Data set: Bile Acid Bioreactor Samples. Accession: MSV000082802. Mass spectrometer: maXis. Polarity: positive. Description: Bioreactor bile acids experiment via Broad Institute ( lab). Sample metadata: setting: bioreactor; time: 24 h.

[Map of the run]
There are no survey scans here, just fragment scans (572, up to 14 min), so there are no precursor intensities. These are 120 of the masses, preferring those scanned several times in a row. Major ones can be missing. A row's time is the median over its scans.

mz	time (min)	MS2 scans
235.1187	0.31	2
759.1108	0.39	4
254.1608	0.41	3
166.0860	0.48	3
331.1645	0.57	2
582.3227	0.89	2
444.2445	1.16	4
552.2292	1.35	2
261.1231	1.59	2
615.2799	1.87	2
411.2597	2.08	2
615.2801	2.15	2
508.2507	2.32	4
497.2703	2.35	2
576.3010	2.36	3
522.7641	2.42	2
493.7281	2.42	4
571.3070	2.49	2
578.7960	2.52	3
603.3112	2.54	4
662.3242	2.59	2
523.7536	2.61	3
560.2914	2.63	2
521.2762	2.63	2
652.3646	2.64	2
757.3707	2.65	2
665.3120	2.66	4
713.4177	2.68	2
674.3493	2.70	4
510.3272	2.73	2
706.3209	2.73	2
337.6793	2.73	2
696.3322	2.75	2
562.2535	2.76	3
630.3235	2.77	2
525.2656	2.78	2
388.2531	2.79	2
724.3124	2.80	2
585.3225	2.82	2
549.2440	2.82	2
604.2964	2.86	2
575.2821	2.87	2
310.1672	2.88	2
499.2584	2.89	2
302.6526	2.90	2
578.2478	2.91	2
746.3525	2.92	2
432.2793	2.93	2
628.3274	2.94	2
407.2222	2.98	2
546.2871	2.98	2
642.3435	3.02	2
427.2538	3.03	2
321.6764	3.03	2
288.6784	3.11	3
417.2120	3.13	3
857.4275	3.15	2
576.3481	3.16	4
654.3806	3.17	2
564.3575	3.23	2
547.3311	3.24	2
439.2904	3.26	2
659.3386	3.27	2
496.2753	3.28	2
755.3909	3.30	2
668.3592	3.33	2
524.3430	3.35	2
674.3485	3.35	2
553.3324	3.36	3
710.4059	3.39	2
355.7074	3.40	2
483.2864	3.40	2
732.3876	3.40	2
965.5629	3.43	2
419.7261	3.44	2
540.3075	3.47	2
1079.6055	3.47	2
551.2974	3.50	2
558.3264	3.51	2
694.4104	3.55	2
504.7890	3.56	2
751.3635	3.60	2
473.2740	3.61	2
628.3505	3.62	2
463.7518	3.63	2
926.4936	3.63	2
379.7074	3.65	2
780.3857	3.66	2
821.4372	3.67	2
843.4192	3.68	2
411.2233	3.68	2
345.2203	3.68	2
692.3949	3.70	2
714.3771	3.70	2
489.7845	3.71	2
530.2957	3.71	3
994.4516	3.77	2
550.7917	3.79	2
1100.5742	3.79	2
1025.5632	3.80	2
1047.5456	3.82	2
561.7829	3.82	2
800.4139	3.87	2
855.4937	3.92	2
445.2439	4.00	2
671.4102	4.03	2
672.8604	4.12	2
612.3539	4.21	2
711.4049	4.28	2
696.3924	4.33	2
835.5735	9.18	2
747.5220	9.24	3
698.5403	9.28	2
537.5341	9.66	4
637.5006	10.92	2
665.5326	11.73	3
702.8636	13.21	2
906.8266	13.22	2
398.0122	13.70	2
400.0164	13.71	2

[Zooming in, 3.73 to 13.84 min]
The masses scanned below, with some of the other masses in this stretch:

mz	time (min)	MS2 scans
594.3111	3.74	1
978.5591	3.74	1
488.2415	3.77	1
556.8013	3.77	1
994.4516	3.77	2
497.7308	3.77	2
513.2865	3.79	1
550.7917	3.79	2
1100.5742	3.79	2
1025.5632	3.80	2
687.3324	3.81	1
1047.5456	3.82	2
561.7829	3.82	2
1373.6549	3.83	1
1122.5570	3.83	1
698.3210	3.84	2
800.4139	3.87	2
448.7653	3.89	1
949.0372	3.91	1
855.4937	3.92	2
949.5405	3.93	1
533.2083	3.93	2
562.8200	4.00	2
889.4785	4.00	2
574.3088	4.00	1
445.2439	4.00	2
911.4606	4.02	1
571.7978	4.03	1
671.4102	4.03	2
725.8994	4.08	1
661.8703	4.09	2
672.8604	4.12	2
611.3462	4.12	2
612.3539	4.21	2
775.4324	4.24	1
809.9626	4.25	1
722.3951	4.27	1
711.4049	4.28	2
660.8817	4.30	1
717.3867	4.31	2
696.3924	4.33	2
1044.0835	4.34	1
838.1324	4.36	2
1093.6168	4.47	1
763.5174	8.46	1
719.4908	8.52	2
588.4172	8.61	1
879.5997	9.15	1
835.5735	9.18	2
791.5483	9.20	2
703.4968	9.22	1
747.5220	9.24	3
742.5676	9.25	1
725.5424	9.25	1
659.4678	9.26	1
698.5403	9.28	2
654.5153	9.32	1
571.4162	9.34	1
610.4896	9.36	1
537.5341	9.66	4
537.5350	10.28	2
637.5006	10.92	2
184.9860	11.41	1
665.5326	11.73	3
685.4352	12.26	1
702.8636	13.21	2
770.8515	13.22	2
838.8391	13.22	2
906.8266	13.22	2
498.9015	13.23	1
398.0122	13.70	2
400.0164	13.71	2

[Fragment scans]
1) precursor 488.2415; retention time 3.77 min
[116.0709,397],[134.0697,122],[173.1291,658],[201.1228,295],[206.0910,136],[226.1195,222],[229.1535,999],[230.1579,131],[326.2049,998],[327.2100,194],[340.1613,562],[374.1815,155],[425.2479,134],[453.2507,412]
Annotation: Low-mass fragments fit 116.0709 C5H10NO2+. Formula: undetermined. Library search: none.

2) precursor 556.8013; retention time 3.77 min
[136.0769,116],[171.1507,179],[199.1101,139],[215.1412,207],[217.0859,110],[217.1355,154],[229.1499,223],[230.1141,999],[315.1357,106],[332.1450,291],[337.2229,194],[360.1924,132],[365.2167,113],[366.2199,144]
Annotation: Formula: undetermined. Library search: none.

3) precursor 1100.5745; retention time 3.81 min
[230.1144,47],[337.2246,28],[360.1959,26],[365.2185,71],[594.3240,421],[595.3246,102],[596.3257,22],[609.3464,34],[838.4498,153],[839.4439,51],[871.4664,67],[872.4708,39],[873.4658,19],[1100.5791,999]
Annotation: Ion formula C55H78N11O13+; adduct and structure open.

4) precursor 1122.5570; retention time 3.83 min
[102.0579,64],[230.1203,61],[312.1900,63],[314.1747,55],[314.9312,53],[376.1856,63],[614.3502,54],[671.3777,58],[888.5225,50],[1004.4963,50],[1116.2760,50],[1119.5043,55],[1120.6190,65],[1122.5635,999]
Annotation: Ion C55H77N11NaO13+, likely [M+Na]+ of C55H77N11O13; structure open. Another ion of the same compound would help confirm this. (p = 0.92)

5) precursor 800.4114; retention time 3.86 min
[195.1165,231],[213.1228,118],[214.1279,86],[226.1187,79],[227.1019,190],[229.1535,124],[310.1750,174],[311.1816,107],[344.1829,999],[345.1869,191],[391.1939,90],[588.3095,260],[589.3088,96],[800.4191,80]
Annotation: Ion C39H58N7O11+, likely [M+H]+ of C39H57N7O11; structure open. (p = 0.89).
Fragment ions:
195.1165 C15H15+
213.1228 C10H17N2O3+
226.1187 C10H16N3O3+
229.1535 C11H21N2O3+
800.4191 precursor

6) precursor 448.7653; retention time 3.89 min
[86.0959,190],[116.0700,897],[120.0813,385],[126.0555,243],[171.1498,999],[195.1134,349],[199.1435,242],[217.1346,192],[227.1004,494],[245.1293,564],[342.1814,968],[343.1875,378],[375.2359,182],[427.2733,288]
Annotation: Low-mass fragments fit 116.0700 C5H10NO2+, 86.0959 C5H12N+. Often a marker: 86.0959 (leucine or isoleucine immonium); isomers are possible. Formula: undetermined. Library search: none.

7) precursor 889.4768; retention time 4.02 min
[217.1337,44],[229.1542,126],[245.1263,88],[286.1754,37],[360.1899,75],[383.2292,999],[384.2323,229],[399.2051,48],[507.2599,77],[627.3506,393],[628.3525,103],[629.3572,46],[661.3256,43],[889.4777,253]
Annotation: [M+H]+ of C46H64N8O10; a weak lead is CCC(C)C(NC(=O)C1CCCN1C(=O)CNC(=O)C1CCCN1C(=O)C(Cc1ccccc1)NC(=O)C1CCCN1C(=O)C(Cc1ccc(O)cc1)NC(=O)C(N)C(C)C)C(=O)O or something close to it. (p = 0.51).
Chance of each structure for C46H64N8O10 [M+H]+:
CCC(C)C(NC(=O)C1CCCN1C(=O)CNC(=O)C1CCCN1C(=O)C(Cc1ccccc1)NC(=O)C1CCCN1C(=O)C(Cc1ccc(O)cc1)NC(=O)C(N)C(C)C)C(=O)O, p=0.38
not listed, p=0.62
Fragment ions:
217.1337 C13H17N2O+
889.4777 precursor

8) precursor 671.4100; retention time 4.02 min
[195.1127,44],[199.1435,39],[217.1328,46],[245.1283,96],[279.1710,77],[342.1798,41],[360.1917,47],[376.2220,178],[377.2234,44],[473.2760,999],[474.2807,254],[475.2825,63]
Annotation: [M+H]+ of C35H54N6O7; a weak lead is CC(C)CC(NC(=O)C(Cc1ccccc1)NC(=O)C1CCCN1C(=O)C1CCCN1C(=O)C(NC(=O)C(N)C(C)C)C(C)C)C(=O)O or something close to it. (p = 0.58). Likely class: Polypeptides.
Fragment ions:
195.1127 C10H15N2O2+
217.1328 C13H17N2O+
245.1283 C14H17N2O2+

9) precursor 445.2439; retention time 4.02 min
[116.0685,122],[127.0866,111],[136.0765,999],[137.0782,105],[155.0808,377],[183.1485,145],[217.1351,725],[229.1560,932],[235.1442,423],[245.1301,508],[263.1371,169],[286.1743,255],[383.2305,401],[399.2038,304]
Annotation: Neutral losses: C2H6O to 399.2038. Candidate ion formulas, none certain: C23H33N4O5+, score 0.09. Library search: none.

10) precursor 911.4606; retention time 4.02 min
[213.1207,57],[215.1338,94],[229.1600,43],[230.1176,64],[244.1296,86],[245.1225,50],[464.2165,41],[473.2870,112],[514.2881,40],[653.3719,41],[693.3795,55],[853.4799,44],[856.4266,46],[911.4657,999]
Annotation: Appears at about the same time as scan 7, and the two masses fit one molecule, C46H64N8O10, as [M+H]+ there and [M+Na]+ here. [M+Na]+ of C46H64N8O10; a weak lead is CCC(C)C(NC(=O)C1CCCN1C(=O)CNC(=O)C1CCCN1C(=O)C(Cc1ccccc1)NC(=O)C1CCCN1C(=O)C(Cc1ccc(O)cc1)NC(=O)C(N)C(C)C)C(=O)O or something close to it. (p = 0.51). Likely class: Carboxylic acids and derivatives. Another ion of the same compound would help confirm this.
Fragment ions:
229.1600 C16H21O+
911.4657 precursor

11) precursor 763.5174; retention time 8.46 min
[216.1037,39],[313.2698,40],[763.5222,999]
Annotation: Tentative composition C38H76NaO13+. This scan alone may not settle the call.

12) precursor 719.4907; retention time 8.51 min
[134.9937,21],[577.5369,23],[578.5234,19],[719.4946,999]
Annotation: Ion formula C36H72NaO12+; adduct and structure open. (p = 0.95). Likely class: Fatty Acyls. Another ion of the same compound would help confirm this.
Fragment ions:
134.9937 C3H3O6+
719.4946 precursor

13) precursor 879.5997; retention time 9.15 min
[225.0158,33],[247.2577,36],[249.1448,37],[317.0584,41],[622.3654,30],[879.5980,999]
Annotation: Tentative composition C44H88NaO15+. Another ion of the same compound would help confirm this.

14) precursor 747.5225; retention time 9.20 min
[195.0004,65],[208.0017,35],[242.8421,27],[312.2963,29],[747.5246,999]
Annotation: Ion formula C38H76NaO12+; adduct and structure open. Another ion of the same compound would help confirm this.

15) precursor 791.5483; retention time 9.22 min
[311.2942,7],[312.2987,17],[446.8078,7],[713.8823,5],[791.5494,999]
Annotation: Ion C40H80NaO13+, likely [M+Na]+ of C40H80O13; structure open. Another ion of the same compound would help confirm this. (p = 0.80).
Fragment ions:
311.2942 C20H39O2+
791.5494 precursor

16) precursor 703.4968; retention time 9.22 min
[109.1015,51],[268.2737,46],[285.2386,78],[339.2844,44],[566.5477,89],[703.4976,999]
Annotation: Ion formula C36H72NaO11+; adduct and structure open. Another ion of the same compound would help confirm this.

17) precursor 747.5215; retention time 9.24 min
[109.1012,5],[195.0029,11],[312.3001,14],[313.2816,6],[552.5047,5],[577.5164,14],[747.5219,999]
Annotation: Tentative composition C38H76NaO12+. This scan alone may not settle the call. (p = 0.70).
Chance of each structure for C38H76O12 [M+Na]+:
CCCCCCCCCCCCCCCCCC(=O)OCCOCCOCCOCCOCCOCCOCCOCCOCCOCCO, p=0.26
not listed, p=0.74
Fragment ions:
109.1012 C8H13+
747.5219 precursor

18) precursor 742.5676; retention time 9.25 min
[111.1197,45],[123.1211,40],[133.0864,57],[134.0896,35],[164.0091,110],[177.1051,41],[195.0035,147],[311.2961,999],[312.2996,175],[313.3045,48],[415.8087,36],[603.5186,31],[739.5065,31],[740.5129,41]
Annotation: [M+NH4]+ of C38H76O12; a weak lead is CCCCCCCCCCCCCCCCCC(=O)OCCOCCOCCOCCOCCOCCOCCOCCOCCOCCO or something close to it. (p = 0.65). Likely class: Fatty Acyls.
Fragment ions:
133.0864 C6H13O3+
311.2961 C20H39O2+

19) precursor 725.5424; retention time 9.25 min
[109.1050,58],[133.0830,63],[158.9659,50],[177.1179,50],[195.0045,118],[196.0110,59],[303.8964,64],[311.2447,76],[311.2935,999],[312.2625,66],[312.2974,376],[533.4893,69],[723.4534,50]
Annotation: Appears at about the same time as scan 18, and the two masses fit one molecule, C38H76O12, as [M+NH4]+ there and [M+H]+ here. [M+H]+ of C38H76O12; a weak lead is CCCCCCCCCCCCCCCCCC(=O)OCCOCCOCCOCCOCCOCCOCCOCCOCCOCCO or something close to it. This scan alone may not settle the call. (p = 0.53).
Fragment ions:
311.2935 C20H39O2+
533.4893 C35H65O3+

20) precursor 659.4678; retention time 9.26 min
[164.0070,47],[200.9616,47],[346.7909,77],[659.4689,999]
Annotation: Tentative composition C34H68NaO10+. Another ion of the same compound would help confirm this.

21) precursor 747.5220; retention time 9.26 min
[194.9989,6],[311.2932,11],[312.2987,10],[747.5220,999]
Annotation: Elutes with scan 18, and together they fit one molecule, C38H76O12, as [M+NH4]+ there and [M+Na]+ here. [M+Na]+ of C38H76O12; a weak lead is CCCCCCCCCCCCCCCCCC(=O)OCCOCCOCCOCCOCCOCCOCCOCCOCCOCCO or something close to it. (p = 0.61). Likely class: Fatty Acyls. Another ion of the same compound would help confirm this.
Fragment ions:
311.2932 C20H39O2+
747.5220 precursor

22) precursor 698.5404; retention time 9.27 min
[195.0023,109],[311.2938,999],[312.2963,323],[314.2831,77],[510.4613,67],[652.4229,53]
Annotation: [M+NH4]+ of C36H72O11; a weak lead is CCCCCCCCCCCCCCCCCC(=O)OCCOCCOCCOCCOCCOCCOCCOCCOCCO or something close to it. (p = 0.65).
Fragment ions:
311.2938 C20H39O2+
314.2831 C22H36N+

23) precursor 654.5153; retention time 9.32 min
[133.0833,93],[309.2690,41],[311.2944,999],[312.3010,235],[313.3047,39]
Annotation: Likely CCCCCCCCCCCCCCCCCC(=O)OCCOCCOCCOCCOCCOCCOCCOCCO or a close isomer (C34H68O10, [M+NH4]+). (p = 0.73). Likely class: Fatty Acyls.
Fragment ions:
311.2944 C20H39O2+

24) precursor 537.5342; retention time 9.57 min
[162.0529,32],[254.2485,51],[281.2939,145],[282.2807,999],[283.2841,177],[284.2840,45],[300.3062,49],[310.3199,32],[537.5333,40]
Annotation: [M+H]+ of C34H68N2O2; a weak lead is N-[2-(hexadecanoylamino)ethyl]hexadecanamide, CCCCCCCCCCCCCCCC(=O)NCCNC(=O)CCCCCCCCCCCCCCC or something close to it. (p = 0.66).
Fragment ions:
254.2485 C16H32NO+
281.2939 C18H37N2+
282.2807 C18H36NO+
537.5333 precursor

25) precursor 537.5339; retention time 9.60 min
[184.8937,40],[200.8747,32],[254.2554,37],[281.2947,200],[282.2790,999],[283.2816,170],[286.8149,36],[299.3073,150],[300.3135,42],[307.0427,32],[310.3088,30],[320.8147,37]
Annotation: [M+H]+ of C34H68N2O2; a weak lead is N-[2-(hexadecanoylamino)ethyl]hexadecanamide, CCCCCCCCCCCCCCCC(=O)NCCNC(=O)CCCCCCCCCCCCCCC or something close to it. (p = 0.67). Likely class: Fatty Acyls.
Fragment ions:
281.2947 C18H37N2+
282.2790 C18H36NO+
299.3073 C18H39N2O+

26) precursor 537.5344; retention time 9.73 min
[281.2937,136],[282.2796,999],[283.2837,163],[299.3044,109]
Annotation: [M+H]+ of C34H68N2O2; a weak lead is N-[2-(hexadecanoylamino)ethyl]hexadecanamide, CCCCCCCCCCCCCCCC(=O)NCCNC(=O)CCCCCCCCCCCCCCC or something close to it. (p = 0.68). Likely class: Fatty Acyls.
Fragment ions:
281.2937 C18H37N2+
282.2796 C18H36NO+
299.3044 C18H39N2O+

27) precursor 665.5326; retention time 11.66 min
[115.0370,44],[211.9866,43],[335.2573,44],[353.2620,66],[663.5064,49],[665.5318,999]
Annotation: Ion C38H74NaO7+, likely [M+Na]+ of C38H74O7; structure open. This scan alone may not settle the call. (p = 0.80).
Fragment ions:
353.2620 C19H38NaO4+
665.5318 precursor

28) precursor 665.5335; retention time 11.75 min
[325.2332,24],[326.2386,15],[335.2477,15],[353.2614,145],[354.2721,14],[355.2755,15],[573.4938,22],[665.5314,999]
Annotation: Ion formula C38H74NaO7+; adduct and structure open. This scan alone may not settle the call.

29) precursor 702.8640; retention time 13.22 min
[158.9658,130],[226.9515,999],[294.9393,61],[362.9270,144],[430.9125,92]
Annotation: Reads as salt cluster ion. This scan alone may not settle the call. (p = 0.80)

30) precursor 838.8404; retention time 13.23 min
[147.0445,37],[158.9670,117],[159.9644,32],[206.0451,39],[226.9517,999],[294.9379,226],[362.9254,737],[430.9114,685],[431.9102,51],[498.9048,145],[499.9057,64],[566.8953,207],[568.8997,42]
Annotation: Reads as salt cluster ion. (p = 0.89)

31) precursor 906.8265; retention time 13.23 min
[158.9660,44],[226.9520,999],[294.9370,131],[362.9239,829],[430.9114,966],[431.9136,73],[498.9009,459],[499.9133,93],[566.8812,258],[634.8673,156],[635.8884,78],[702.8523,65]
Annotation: Reads as salt cluster ion. (p = 0.90)

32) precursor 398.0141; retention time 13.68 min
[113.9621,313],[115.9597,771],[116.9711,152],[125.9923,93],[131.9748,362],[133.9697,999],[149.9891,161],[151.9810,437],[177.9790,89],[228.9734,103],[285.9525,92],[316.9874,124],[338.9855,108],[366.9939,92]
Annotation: Reads as inorganic or metal-containing ion. (p = 0.80)

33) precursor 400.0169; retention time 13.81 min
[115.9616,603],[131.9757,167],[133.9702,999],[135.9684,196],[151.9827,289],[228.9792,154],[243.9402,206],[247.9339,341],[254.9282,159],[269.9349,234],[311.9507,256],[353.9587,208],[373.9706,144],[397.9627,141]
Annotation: Reads as inorganic or metal-containing ion. (p = 0.80)

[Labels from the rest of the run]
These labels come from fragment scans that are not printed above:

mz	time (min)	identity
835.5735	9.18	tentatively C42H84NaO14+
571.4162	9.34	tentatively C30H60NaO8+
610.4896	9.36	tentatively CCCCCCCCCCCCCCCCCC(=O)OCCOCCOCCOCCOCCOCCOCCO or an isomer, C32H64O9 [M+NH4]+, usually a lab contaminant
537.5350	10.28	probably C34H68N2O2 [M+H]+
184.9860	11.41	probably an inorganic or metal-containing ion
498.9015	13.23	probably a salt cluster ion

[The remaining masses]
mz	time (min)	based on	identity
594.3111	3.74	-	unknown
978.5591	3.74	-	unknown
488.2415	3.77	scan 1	unknown
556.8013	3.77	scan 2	unknown
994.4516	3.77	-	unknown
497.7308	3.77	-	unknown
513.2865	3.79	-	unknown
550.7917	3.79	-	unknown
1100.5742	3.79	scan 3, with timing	probably [M+H]+ of the molecule that gives 1122.5570 (C55H77N11O13)
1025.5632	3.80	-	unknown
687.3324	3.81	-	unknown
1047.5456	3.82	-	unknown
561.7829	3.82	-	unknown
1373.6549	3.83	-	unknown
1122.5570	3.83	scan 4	probably C55H77N11O13 [M+Na]+
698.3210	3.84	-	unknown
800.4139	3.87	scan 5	probably C39H57N7O11 [M+H]+
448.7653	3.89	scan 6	unknown
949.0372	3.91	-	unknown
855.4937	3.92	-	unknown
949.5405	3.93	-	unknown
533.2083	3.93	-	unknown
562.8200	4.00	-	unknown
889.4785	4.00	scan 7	tentatively CCC(C)C(NC(=O)C1CCCN1C(=O)CNC(=O)C1CCCN1C(=O)C(Cc1ccccc1)NC(=O)C1CCCN1C(=O)C(Cc1ccc(O)cc1)NC(=O)C(N)C(C)C)C(=O)O or an isomer, C46H64N8O10 [M+H]+
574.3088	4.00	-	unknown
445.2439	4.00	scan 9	unknown
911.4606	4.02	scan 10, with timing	probably [M+Na]+ of the molecule that gives 889.4785 (C46H64N8O10)
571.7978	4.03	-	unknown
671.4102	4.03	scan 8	tentatively CC(C)CC(NC(=O)C(Cc1ccccc1)NC(=O)C1CCCN1C(=O)C1CCCN1C(=O)C(NC(=O)C(N)C(C)C)C(C)C)C(=O)O or an isomer, C35H54N6O7 [M+H]+
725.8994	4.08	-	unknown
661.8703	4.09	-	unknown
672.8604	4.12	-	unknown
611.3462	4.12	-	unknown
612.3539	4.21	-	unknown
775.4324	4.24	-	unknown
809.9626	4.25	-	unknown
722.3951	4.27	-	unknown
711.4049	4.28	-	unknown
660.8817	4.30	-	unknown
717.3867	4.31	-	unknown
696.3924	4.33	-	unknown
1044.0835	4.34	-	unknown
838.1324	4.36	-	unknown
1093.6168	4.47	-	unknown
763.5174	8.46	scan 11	tentatively C38H76NaO13+
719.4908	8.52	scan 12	probably C36H72NaO12+
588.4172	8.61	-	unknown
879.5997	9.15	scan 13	tentatively C44H88NaO15+
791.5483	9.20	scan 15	probably C40H80O13 [M+Na]+
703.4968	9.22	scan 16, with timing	probably [M+Na]+ of the molecule that gives 698.5403 (C36H72O11), usually a lab contaminant
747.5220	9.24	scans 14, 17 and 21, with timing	probably [M+Na]+ of the molecule that gives 725.5424 (C38H76O12), usually a lab contaminant
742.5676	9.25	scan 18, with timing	probably [M+NH4]+ of the molecule that gives 725.5424 (C38H76O12), usually a lab contaminant
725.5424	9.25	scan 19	tentatively CCCCCCCCCCCCCCCCCC(=O)OCCOCCOCCOCCOCCOCCOCCOCCOCCOCCO or an isomer, C38H76O12 [M+H]+, usually a lab contaminant
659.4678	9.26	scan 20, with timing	probably [M+Na]+ of the molecule that gives 654.5153 (C34H68O10), usually a lab contaminant
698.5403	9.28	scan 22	tentatively CCCCCCCCCCCCCCCCCC(=O)OCCOCCOCCOCCOCCOCCOCCOCCOCCO or an isomer, C36H72O11 [M+NH4]+, usually a lab contaminant
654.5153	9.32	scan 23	likely CCCCCCCCCCCCCCCCCC(=O)OCCOCCOCCOCCOCCOCCOCCOCCO or an isomer, C34H68O10 [M+NH4]+, usually a lab contaminant
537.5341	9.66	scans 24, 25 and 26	tentatively N-[2-(hexadecanoylamino)ethyl]hexadecanamide or an isomer, C34H68N2O2 [M+H]+, usually a lab contaminant
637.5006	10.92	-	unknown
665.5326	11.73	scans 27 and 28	probably C38H74O7 [M+Na]+
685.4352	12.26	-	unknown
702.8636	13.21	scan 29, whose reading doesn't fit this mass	unknown
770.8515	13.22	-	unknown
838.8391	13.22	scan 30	probably a salt cluster ion
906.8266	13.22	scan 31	probably a salt cluster ion
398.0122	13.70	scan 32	probably an inorganic or metal-containing ion
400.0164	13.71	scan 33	probably an inorganic or metal-containing ion

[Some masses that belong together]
- At 3.83 min, 2 masses probably come from one molecule, C55H77N11O13: 1122.5570 [M+Na]+ and 1100.5742 [M+H]+.
- At 4.00 min, 2 masses probably come from one molecule, tentatively CCC(C)C(NC(=O)C1CCCN1C(=O)CNC(=O)C1CCCN1C(=O)C(Cc1ccccc1)NC(=O)C1CCCN1C(=O)C(Cc1ccc(O)cc1)NC(=O)C(N)C(C)C)C(=O)O or an isomer (C46H64N8O10): 889.4785 [M+H]+ and 911.4606 [M+Na]+.
- At 9.25 min, 3 masses probably come from one molecule, tentatively CCCCCCCCCCCCCCCCCC(=O)OCCOCCOCCOCCOCCOCCOCCOCCOCCOCCO or an isomer (C38H76O12), usually a lab contaminant: 725.5424 [M+H]+, 747.5220 [M+Na]+ and 742.5676 [M+NH4]+.
- At 9.28 min, 2 masses probably come from one molecule, tentatively CCCCCCCCCCCCCCCCCC(=O)OCCOCCOCCOCCOCCOCCOCCOCCOCCO or an isomer (C36H72O11), usually a lab contaminant: 698.5403 [M+NH4]+ and 703.4968 [M+Na]+.
- At 9.32 min, 2 masses probably come from one molecule, likely CCCCCCCCCCCCCCCCCC(=O)OCCOCCOCCOCCOCCOCCOCCOCCO or an isomer (C34H68O10), usually a lab contaminant: 654.5153 [M+NH4]+ and 659.4678 [M+Na]+.